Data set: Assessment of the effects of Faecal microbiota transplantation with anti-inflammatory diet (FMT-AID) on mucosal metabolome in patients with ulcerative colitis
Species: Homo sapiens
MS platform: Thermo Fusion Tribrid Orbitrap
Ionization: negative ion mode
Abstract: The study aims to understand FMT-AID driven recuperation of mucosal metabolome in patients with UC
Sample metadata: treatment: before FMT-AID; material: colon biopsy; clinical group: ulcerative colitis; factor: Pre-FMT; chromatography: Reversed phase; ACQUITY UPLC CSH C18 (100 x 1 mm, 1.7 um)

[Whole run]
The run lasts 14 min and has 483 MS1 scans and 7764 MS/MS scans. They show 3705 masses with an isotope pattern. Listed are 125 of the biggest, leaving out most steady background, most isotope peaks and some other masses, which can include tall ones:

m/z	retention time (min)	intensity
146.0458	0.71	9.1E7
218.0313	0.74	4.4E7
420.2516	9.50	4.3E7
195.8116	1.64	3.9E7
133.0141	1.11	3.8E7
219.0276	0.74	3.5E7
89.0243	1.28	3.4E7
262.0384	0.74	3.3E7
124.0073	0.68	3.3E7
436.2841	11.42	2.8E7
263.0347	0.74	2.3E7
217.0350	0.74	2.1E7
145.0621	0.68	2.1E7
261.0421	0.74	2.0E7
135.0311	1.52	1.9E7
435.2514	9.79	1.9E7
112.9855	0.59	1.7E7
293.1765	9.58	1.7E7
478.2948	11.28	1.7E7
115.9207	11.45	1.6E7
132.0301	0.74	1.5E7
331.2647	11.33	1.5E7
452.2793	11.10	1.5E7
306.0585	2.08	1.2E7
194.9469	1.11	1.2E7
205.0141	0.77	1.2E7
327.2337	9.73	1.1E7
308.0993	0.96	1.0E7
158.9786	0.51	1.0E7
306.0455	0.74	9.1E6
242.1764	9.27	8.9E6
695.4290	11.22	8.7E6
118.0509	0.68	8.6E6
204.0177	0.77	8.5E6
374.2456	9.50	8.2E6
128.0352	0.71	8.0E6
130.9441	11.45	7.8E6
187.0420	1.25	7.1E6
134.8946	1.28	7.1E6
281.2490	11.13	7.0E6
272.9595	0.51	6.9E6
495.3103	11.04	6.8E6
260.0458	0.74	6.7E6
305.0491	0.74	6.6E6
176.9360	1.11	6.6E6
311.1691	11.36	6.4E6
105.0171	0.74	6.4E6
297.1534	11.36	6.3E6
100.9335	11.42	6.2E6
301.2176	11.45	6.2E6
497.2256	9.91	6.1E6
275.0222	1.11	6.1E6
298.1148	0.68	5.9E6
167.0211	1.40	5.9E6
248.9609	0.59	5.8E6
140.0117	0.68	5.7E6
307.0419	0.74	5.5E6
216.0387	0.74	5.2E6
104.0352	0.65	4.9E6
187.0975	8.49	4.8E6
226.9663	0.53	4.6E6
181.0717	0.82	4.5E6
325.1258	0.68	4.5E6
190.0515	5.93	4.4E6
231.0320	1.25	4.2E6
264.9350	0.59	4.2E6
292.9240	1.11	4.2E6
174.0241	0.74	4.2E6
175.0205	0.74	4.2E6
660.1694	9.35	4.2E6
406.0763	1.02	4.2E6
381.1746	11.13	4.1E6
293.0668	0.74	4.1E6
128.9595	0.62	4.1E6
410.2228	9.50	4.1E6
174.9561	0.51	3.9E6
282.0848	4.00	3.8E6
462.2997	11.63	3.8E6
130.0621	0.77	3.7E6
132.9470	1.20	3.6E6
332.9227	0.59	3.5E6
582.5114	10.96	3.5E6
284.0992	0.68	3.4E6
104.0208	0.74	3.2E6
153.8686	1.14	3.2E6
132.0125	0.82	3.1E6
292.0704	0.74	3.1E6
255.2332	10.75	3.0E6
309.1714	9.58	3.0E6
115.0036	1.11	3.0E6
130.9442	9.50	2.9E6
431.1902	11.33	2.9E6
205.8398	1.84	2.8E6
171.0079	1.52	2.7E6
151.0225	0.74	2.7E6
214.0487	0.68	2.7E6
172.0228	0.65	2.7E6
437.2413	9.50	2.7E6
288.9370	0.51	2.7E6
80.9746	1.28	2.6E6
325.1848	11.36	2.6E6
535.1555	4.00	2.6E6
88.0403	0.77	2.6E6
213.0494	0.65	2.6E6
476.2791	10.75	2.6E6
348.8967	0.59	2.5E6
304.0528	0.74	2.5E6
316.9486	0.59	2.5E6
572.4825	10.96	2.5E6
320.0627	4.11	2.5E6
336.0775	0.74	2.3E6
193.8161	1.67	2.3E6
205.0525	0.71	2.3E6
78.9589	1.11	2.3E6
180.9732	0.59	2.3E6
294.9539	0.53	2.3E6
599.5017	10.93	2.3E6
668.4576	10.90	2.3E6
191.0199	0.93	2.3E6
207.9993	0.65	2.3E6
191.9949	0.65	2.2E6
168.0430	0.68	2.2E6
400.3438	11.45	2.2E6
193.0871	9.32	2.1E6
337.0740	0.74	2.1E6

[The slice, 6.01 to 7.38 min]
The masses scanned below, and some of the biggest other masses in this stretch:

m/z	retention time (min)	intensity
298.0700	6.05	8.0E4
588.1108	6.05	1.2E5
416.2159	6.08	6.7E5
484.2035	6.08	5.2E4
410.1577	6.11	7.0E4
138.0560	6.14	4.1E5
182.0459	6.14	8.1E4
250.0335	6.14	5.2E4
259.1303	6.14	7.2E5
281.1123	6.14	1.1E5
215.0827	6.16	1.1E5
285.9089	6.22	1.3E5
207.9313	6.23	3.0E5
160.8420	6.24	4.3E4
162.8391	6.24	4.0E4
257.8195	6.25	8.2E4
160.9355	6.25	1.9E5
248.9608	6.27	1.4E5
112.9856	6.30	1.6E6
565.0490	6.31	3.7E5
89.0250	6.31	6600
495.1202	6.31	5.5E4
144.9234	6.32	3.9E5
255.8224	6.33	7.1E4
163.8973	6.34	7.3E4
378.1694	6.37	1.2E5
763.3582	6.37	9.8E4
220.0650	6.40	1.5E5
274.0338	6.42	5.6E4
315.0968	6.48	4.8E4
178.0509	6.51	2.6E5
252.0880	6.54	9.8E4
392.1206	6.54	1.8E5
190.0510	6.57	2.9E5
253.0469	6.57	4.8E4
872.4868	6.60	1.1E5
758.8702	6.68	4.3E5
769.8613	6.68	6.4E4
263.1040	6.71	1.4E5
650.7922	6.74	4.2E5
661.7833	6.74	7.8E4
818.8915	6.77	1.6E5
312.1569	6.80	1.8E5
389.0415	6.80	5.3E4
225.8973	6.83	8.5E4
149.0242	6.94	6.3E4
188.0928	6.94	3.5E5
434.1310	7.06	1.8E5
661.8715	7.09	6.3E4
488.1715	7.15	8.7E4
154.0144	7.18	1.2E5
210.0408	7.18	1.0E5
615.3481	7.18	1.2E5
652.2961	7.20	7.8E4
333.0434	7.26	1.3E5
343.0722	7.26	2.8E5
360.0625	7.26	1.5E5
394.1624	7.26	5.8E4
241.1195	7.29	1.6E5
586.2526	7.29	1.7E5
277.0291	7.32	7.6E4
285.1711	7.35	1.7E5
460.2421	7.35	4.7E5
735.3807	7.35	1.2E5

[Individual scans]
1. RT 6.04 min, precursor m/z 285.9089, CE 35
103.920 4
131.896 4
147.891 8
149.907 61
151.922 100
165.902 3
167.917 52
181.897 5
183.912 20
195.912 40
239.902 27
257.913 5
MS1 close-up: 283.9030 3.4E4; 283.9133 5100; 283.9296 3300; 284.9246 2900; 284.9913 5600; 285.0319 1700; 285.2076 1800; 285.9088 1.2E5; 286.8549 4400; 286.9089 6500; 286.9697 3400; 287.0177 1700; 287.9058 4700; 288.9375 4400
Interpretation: Reads as inorganic or metal-containing ion.

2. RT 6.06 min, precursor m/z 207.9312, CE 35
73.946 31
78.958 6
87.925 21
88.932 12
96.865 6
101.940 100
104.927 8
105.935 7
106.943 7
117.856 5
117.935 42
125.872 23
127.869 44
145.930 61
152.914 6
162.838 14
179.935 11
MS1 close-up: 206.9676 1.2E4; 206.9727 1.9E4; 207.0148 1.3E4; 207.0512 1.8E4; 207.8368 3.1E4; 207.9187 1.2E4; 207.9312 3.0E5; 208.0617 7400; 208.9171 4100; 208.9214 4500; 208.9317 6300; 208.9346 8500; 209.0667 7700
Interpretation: Reads as inorganic or metal-containing ion.

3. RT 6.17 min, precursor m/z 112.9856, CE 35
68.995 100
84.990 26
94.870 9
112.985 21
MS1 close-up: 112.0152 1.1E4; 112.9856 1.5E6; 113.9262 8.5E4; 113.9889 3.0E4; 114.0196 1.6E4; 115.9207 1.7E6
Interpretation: The ion is C2F3O2-. Class: Carboxylic acids and derivatives.
Peak formulas, by exact mass: 112.985 = C2F3O2- (precursor); 84.990 = CF3O-; 68.995 = CF3-

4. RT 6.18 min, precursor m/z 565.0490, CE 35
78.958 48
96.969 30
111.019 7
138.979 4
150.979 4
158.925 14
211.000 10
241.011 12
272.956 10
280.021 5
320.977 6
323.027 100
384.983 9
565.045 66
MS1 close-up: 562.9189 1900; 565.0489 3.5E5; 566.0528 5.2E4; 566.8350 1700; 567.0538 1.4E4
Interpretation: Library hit: Uridine diphosphate glucose; C15H24N2O17P2; [M-H]-; O=c1nc(O)ccn1C1OC(COP(=O)(O)OP(=O)(O)OC2OC(CO)C(O)C(O)C2O)C(O)C1O. No standard was run, so an isomer is possible. Compound class: Pyrimidine nucleotides.
Peak formulas, by exact mass: 565.045 = C15H23N2O17P2- (precursor); 384.983 = C9H11N2O11P2-; 323.027 = C9H12N2O9P-; 320.977 = C6H11O11P2-; 280.021 = C8H11NO8P-; 241.011 = C6H10O8P-; 211.000 = C5H8O7P-; 150.979 = C3H4O5P-; 138.979 = C2H4O5P-; 111.019 = C4H3N2O2-; 96.969 = H2O4P-; 78.958 = O3P-

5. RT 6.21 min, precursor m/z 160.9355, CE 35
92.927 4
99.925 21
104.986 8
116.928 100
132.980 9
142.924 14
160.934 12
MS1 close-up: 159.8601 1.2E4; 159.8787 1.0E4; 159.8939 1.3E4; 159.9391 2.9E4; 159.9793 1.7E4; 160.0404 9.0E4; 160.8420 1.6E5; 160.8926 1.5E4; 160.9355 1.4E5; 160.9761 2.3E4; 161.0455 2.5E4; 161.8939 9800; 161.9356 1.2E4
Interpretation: Reads as inorganic or metal-containing ion. The spectrum may be mixed.

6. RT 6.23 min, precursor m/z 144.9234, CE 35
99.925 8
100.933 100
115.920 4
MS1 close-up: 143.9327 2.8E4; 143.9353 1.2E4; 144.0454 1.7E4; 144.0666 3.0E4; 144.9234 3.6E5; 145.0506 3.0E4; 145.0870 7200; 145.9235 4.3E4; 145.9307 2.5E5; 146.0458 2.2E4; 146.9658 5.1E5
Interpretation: Reads as inorganic or metal-containing ion.

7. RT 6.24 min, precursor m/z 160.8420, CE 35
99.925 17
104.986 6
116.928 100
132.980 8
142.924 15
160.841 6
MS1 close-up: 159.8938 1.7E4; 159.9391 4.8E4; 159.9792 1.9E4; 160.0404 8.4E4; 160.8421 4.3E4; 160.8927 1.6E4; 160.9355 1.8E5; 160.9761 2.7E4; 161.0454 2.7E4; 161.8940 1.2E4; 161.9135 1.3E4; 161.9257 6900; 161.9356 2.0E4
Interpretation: Reads as inorganic or metal-containing ion. The spectrum may be mixed.

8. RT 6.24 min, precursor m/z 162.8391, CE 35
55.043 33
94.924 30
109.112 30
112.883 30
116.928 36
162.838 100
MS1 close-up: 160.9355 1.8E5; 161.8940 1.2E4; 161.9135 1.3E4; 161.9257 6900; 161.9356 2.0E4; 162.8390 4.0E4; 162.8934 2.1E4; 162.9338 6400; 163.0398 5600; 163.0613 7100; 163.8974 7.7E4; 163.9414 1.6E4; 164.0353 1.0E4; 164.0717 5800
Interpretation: Reads as inorganic or metal-containing ion. The spectrum may be mixed.

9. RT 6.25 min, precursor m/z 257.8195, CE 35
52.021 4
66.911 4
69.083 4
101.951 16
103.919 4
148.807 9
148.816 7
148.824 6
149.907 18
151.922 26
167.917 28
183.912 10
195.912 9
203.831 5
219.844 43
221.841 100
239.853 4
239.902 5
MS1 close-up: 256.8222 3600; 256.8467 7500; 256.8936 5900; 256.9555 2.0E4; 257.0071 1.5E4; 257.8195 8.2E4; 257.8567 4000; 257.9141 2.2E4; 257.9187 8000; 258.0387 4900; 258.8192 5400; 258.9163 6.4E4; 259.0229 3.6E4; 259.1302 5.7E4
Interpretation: Reads as inorganic or metal-containing ion.

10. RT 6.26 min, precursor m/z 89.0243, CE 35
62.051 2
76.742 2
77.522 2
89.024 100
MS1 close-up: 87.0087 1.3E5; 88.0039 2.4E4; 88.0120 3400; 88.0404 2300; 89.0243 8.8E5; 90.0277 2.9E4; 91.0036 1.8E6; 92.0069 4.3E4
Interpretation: The ion is C3H5O3-. A better scan would help confirm this.

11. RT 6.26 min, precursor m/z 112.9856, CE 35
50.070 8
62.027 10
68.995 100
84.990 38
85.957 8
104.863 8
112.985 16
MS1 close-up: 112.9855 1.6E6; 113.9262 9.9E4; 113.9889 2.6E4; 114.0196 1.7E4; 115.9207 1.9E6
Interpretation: The ion is C2F3O2-. A better scan would help confirm this.
Peak formulas, by exact mass: 112.985 = C2F3O2- (precursor); 84.990 = CF3O-; 68.995 = CF3-

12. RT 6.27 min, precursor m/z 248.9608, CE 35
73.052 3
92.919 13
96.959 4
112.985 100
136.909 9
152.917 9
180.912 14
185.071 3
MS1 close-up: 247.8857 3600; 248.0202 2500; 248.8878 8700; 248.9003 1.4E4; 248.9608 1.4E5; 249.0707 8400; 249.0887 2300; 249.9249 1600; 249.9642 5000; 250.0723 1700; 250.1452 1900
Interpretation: Reads as inorganic or metal-containing ion. A better scan would help confirm this.

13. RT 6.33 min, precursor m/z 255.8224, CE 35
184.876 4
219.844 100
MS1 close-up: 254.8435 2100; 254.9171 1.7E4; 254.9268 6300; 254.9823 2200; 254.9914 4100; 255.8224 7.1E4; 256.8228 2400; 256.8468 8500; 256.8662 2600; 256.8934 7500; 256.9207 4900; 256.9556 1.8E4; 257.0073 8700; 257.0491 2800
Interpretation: Reads as inorganic or metal-containing ion.

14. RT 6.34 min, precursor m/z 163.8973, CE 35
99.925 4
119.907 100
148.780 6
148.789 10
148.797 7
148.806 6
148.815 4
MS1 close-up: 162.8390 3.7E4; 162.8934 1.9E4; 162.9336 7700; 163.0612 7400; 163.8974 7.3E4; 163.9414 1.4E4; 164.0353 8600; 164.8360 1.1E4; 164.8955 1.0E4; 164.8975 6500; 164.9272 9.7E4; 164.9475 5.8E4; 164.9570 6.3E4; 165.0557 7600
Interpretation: Reads as inorganic or metal-containing ion.

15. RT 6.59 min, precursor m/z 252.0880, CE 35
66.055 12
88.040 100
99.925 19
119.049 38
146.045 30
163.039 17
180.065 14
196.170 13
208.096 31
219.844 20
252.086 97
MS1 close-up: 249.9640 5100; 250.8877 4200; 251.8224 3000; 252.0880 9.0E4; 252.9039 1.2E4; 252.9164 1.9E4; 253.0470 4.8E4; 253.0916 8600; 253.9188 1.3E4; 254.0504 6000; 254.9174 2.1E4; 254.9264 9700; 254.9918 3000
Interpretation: Level 3: C12H15NO5 | [M-H]- | N-Lactoyl-tyrosine (N-Lac-Tyr) or isomer | CC(O)C(O)=NC(Cc1ccc(O)cc1)C(=O)O. Class: Organic acids and derivatives / Carboxylic acids and derivatives.
Peak formulas, by exact mass: 252.086 = C12H14NO5- (precursor); 208.096 = C11H14NO3-; 180.065 = C9H10NO3-; 163.039 = C9H7O3-; 146.045 = C5H8NO4-; 119.049 = C8H7O-; 88.040 = C3H6NO2-

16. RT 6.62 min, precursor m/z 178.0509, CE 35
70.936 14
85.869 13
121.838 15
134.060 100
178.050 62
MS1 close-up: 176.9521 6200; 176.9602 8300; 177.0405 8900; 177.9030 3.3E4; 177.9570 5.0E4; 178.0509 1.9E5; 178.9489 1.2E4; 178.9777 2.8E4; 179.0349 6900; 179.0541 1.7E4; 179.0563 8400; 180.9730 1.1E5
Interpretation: The ion is C9H8NO3-.
Peak formulas, by exact mass: 178.050 = C9H8NO3- (precursor); 134.060 = C8H8NO-

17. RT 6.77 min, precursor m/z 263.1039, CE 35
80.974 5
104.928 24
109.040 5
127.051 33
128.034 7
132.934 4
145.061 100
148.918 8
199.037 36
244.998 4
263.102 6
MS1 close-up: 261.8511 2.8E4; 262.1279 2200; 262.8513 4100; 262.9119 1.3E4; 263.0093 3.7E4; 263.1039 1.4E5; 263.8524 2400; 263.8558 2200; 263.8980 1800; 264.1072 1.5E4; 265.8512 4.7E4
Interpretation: [M-H]- of C13H16N2O4, probably Phenylacetylglutamine, NC(=O)CCC(NC(=O)Cc1ccccc1)C(=O)O. Class: Carboxylic acids and derivatives.
Ranked candidates for C13H16N2O4 [M-H]-: Phenylacetylglutamine, NC(=O)CCC(NC(=O)Cc1ccccc1)C(=O)O: 75%; something else: 25%
Peak formulas, by exact mass: 263.102 = C13H15N2O4- (precursor); 145.061 = C5H9N2O3- (piece *NC(CCC(N)=O)C(=O)O); 128.034 = C5H6NO3- (piece *C(CCC(N)=O)C(=O)O); 127.051 = C5H7N2O2-; 109.040 = C5H5N2O-

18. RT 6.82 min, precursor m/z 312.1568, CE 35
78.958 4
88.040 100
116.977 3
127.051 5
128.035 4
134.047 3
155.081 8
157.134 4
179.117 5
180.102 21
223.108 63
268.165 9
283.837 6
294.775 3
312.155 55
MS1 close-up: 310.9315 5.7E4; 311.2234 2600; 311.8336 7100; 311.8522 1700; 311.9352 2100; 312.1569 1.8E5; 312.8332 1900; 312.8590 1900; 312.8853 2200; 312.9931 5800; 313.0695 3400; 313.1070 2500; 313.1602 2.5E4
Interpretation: The ion is C14H22N3O5-.
Peak formulas, by exact mass: 312.155 = C14H22N3O5- (precursor); 268.165 = C13H22N3O3-; 223.108 = C11H15N2O3-; 180.102 = C10H14NO2-; 179.117 = C10H15N2O-; 155.081 = C7H11N2O2-; 127.051 = C5H7N2O2-; 88.040 = C3H6NO2-

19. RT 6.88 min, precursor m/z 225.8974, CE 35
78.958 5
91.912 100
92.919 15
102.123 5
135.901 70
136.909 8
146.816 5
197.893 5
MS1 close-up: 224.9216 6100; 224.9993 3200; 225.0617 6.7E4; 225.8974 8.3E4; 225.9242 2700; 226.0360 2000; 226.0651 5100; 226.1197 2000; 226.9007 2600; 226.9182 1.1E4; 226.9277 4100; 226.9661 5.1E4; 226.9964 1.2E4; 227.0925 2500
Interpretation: Reads as inorganic or metal-containing ion.

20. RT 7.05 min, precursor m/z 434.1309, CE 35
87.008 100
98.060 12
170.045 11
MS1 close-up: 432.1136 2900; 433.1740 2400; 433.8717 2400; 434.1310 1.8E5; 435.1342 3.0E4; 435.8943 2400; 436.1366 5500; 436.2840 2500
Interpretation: Tentative composition C17H24NO12-.
Ranked candidates for C17H25NO12 [M-H]-: CC(=O)NC1C(O)CC(O)(C(=O)O)OC1C(OC(C)=O)C(COC(C)=O)OC(C)=O: 33%; something else: 67%
Peak formulas, by exact mass: 170.045 = C7H8NO4-; 98.060 = C5H8NO-; 87.008 = C3H3O3-

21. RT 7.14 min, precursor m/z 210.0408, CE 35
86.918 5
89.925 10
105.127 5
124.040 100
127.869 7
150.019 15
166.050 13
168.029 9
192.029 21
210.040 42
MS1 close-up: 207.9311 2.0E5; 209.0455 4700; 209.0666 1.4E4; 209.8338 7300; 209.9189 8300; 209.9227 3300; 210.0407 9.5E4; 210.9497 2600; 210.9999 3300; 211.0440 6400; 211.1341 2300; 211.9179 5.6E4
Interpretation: The ion is C9H8NO5-. Class: Benzene and substituted derivatives.
Peak formulas, by exact mass: 210.040 = C9H8NO5- (precursor); 192.029 = C9H6NO4-; 168.029 = C7H6NO4-; 166.050 = C8H8NO3-; 150.019 = C7H4NO3-; 124.040 = C6H6NO2-

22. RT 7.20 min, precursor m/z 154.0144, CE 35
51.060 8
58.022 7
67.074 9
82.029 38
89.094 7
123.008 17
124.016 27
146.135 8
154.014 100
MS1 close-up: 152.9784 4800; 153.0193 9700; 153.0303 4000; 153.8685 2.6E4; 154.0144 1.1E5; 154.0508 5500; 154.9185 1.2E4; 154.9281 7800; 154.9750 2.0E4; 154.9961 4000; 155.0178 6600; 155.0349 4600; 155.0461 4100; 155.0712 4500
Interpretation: Likely formula C6H5NO4 ([M-H]-, ion C6H4NO4-).

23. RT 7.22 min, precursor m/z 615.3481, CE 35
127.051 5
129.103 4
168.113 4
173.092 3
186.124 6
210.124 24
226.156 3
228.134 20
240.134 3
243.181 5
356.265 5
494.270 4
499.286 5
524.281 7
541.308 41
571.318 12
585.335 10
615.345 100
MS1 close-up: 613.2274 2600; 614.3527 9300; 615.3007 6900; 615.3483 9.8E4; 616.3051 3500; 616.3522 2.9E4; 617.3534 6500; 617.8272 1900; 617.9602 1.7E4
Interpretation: The ion is C26H47N8O9-. Class: Carboxylic acids and derivatives.
Peak formulas, by exact mass: 615.345 = C26H47N8O9- (precursor); 585.335 = C25H45N8O8-; 571.318 = C24H43N8O8-; 541.308 = C23H41N8O7-; 524.281 = C23H38N7O7-; 499.286 = C22H39N6O7-; 494.270 = C22H36N7O6-; 356.265 = C17H34N5O3-; 243.181 = C11H23N4O2-; 240.134 = C11H18N3O3-; 228.134 = C10H18N3O3-; 210.124 = C10H16N3O2-; 186.124 = C8H16N3O2-; 173.092 = C7H13N2O3-; 168.113 = C8H14N3O-; 129.103 = C6H13N2O-; 127.051 = C5H7N2O2-

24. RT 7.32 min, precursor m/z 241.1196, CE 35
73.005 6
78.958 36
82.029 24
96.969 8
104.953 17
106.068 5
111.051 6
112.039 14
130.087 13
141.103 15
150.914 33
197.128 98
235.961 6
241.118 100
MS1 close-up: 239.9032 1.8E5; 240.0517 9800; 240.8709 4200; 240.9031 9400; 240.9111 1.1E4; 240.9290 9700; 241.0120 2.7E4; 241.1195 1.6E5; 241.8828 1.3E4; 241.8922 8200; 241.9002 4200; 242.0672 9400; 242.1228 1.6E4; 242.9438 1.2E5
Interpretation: Likely formula C11H18N2O4 ([M-H]-, ion C11H17N2O4-). Class: Carboxylic acids and derivatives.
Ranked candidates for C11H18N2O4 [M-H]-: Pyroglutamylleucine, CC(C)CC(NC(=O)C1CCC(=O)N1)C(=O)O: 35%; PyroglutamylIsoleucine, CCC(C)C(NC(=O)C1CCC(=O)N1)C(=O)O: 5%; something else: 60%
Peak formulas, by exact mass: 241.118 = C11H17N2O4- (precursor); 197.128 = C10H17N2O2-; 141.103 = C7H13N2O-; 130.087 = C6H12NO2-; 112.039 = C5H6NO2-; 82.029 = C4H4NO-

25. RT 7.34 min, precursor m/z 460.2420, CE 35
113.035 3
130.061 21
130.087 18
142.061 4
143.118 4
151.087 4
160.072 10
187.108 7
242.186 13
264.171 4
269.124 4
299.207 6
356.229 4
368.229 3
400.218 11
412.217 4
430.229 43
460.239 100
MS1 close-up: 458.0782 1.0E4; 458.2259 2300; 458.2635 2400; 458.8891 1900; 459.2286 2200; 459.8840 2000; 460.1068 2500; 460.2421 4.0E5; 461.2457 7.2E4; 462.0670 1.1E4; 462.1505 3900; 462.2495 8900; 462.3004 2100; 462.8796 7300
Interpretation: The ion is C19H34N5O8-. Class: Polypeptides.
Peak formulas, by exact mass: 460.239 = C19H34N5O8- (precursor); 430.229 = C18H32N5O7-; 412.217 = C18H30N5O6-; 400.218 = C17H30N5O6-; 368.229 = C17H30N5O4-; 356.229 = C16H30N5O4-; 299.207 = C14H27N4O3-; 269.124 = C11H17N4O4-; 264.171 = C14H22N3O2-; 242.186 = C12H24N3O2-; 187.108 = C8H15N2O3-; 160.072 = C5H10N3O3-; 151.087 = C8H11N2O-; 143.118 = C7H15N2O-; 142.061 = C5H8N3O2-; 130.087 = C6H12NO2-; 130.061 = C4H8N3O2-; 113.035 = C4H5N2O2-

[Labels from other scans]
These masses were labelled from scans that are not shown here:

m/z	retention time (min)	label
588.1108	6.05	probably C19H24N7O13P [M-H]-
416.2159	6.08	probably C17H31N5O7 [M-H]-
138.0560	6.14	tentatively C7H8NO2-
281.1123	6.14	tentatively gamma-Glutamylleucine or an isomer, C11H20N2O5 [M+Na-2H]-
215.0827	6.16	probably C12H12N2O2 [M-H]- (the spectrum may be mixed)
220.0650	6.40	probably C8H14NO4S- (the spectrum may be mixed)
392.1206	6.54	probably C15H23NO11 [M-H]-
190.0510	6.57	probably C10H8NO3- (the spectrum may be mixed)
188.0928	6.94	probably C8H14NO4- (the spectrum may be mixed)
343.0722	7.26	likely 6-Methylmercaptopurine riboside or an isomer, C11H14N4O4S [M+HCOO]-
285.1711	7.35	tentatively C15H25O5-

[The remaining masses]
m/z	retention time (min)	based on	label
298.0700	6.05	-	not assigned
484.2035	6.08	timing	probably [M-H+HCOONa]- of the molecule that gives 416.2159 (C17H31N5O7)
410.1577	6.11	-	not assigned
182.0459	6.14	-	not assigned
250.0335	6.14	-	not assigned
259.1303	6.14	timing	probably [M-H]- of the molecule that gives 281.1123 (tentatively gamma-Glutamylleucine or an isomer)
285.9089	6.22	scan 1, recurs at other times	probably an inorganic or metal-containing ion (perhaps background, or a peak's tail)
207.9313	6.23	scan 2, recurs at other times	probably an inorganic or metal-containing ion (perhaps background, or a peak's tail)
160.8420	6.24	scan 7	probably an inorganic or metal-containing ion
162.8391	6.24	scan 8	probably an inorganic or metal-containing ion
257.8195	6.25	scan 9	probably an inorganic or metal-containing ion
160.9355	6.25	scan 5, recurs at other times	probably an inorganic or metal-containing ion (perhaps background, or a peak's tail)
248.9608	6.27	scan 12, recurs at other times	probably an inorganic or metal-containing ion (perhaps background, or a peak's tail)
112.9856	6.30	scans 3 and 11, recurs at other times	C2F3O2- (perhaps background, or a peak's tail)
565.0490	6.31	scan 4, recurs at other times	putatively Uridine diphosphate glucose or an isomer, C15H24N2O17P2 [M-H]- (perhaps background, or a peak's tail)
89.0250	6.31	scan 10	probably C3H5O3-
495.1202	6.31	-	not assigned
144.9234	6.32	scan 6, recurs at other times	probably an inorganic or metal-containing ion (perhaps background, or a peak's tail)
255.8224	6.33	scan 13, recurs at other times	probably an inorganic or metal-containing ion (perhaps background, or a peak's tail)
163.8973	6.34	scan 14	probably an inorganic or metal-containing ion
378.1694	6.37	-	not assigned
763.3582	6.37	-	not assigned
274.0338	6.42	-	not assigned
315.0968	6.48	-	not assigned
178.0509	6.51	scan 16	C9H8NO3-
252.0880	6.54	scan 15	tentatively N-Lactoyl-tyrosine (N-Lac-Tyr) or an isomer, C12H15NO5 [M-H]-
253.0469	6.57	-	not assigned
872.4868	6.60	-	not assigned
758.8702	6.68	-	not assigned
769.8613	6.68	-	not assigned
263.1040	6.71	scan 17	likely Phenylacetylglutamine, C13H16N2O4 [M-H]-
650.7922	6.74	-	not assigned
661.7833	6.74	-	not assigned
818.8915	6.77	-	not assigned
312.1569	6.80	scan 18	C14H22N3O5-
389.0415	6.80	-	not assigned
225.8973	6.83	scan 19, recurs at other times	probably an inorganic or metal-containing ion (perhaps background, or a peak's tail)
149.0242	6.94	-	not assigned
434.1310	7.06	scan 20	tentatively C17H24NO12-
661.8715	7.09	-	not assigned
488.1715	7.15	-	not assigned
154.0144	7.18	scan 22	probably C6H5NO4 [M-H]-
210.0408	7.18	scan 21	C9H8NO5-
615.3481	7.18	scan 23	C26H47N8O9-
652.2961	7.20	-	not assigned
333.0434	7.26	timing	probably [M+Cl]- of the molecule that gives 343.0722 (likely 6-Methylmercaptopurine riboside or an isomer)
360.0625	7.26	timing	probably [M+NO3]- of the molecule that gives 343.0722 (likely 6-Methylmercaptopurine riboside or an isomer)
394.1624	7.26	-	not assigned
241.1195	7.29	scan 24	probably C11H18N2O4 [M-H]-
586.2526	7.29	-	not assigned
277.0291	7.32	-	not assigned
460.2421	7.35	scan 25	C19H34N5O8-
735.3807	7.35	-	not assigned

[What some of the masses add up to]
- At 6.08 min, 2 masses probably come from one molecule, C17H31N5O7: 416.2159 [M-H]- and 484.2035 [M-H+HCOONa]-.
- At 6.14 min, 2 masses probably come from one molecule, tentatively gamma-Glutamylleucine or an isomer (C11H20N2O5): 281.1123 [M+Na-2H]- and 259.1303 [M-H]-.
- At 7.26 min, 3 masses probably come from one molecule, likely 6-Methylmercaptopurine riboside or an isomer (C11H14N4O4S): 343.0722 [M+HCOO]-, 333.0434 [M+Cl]- and 360.0625 [M+NO3]-.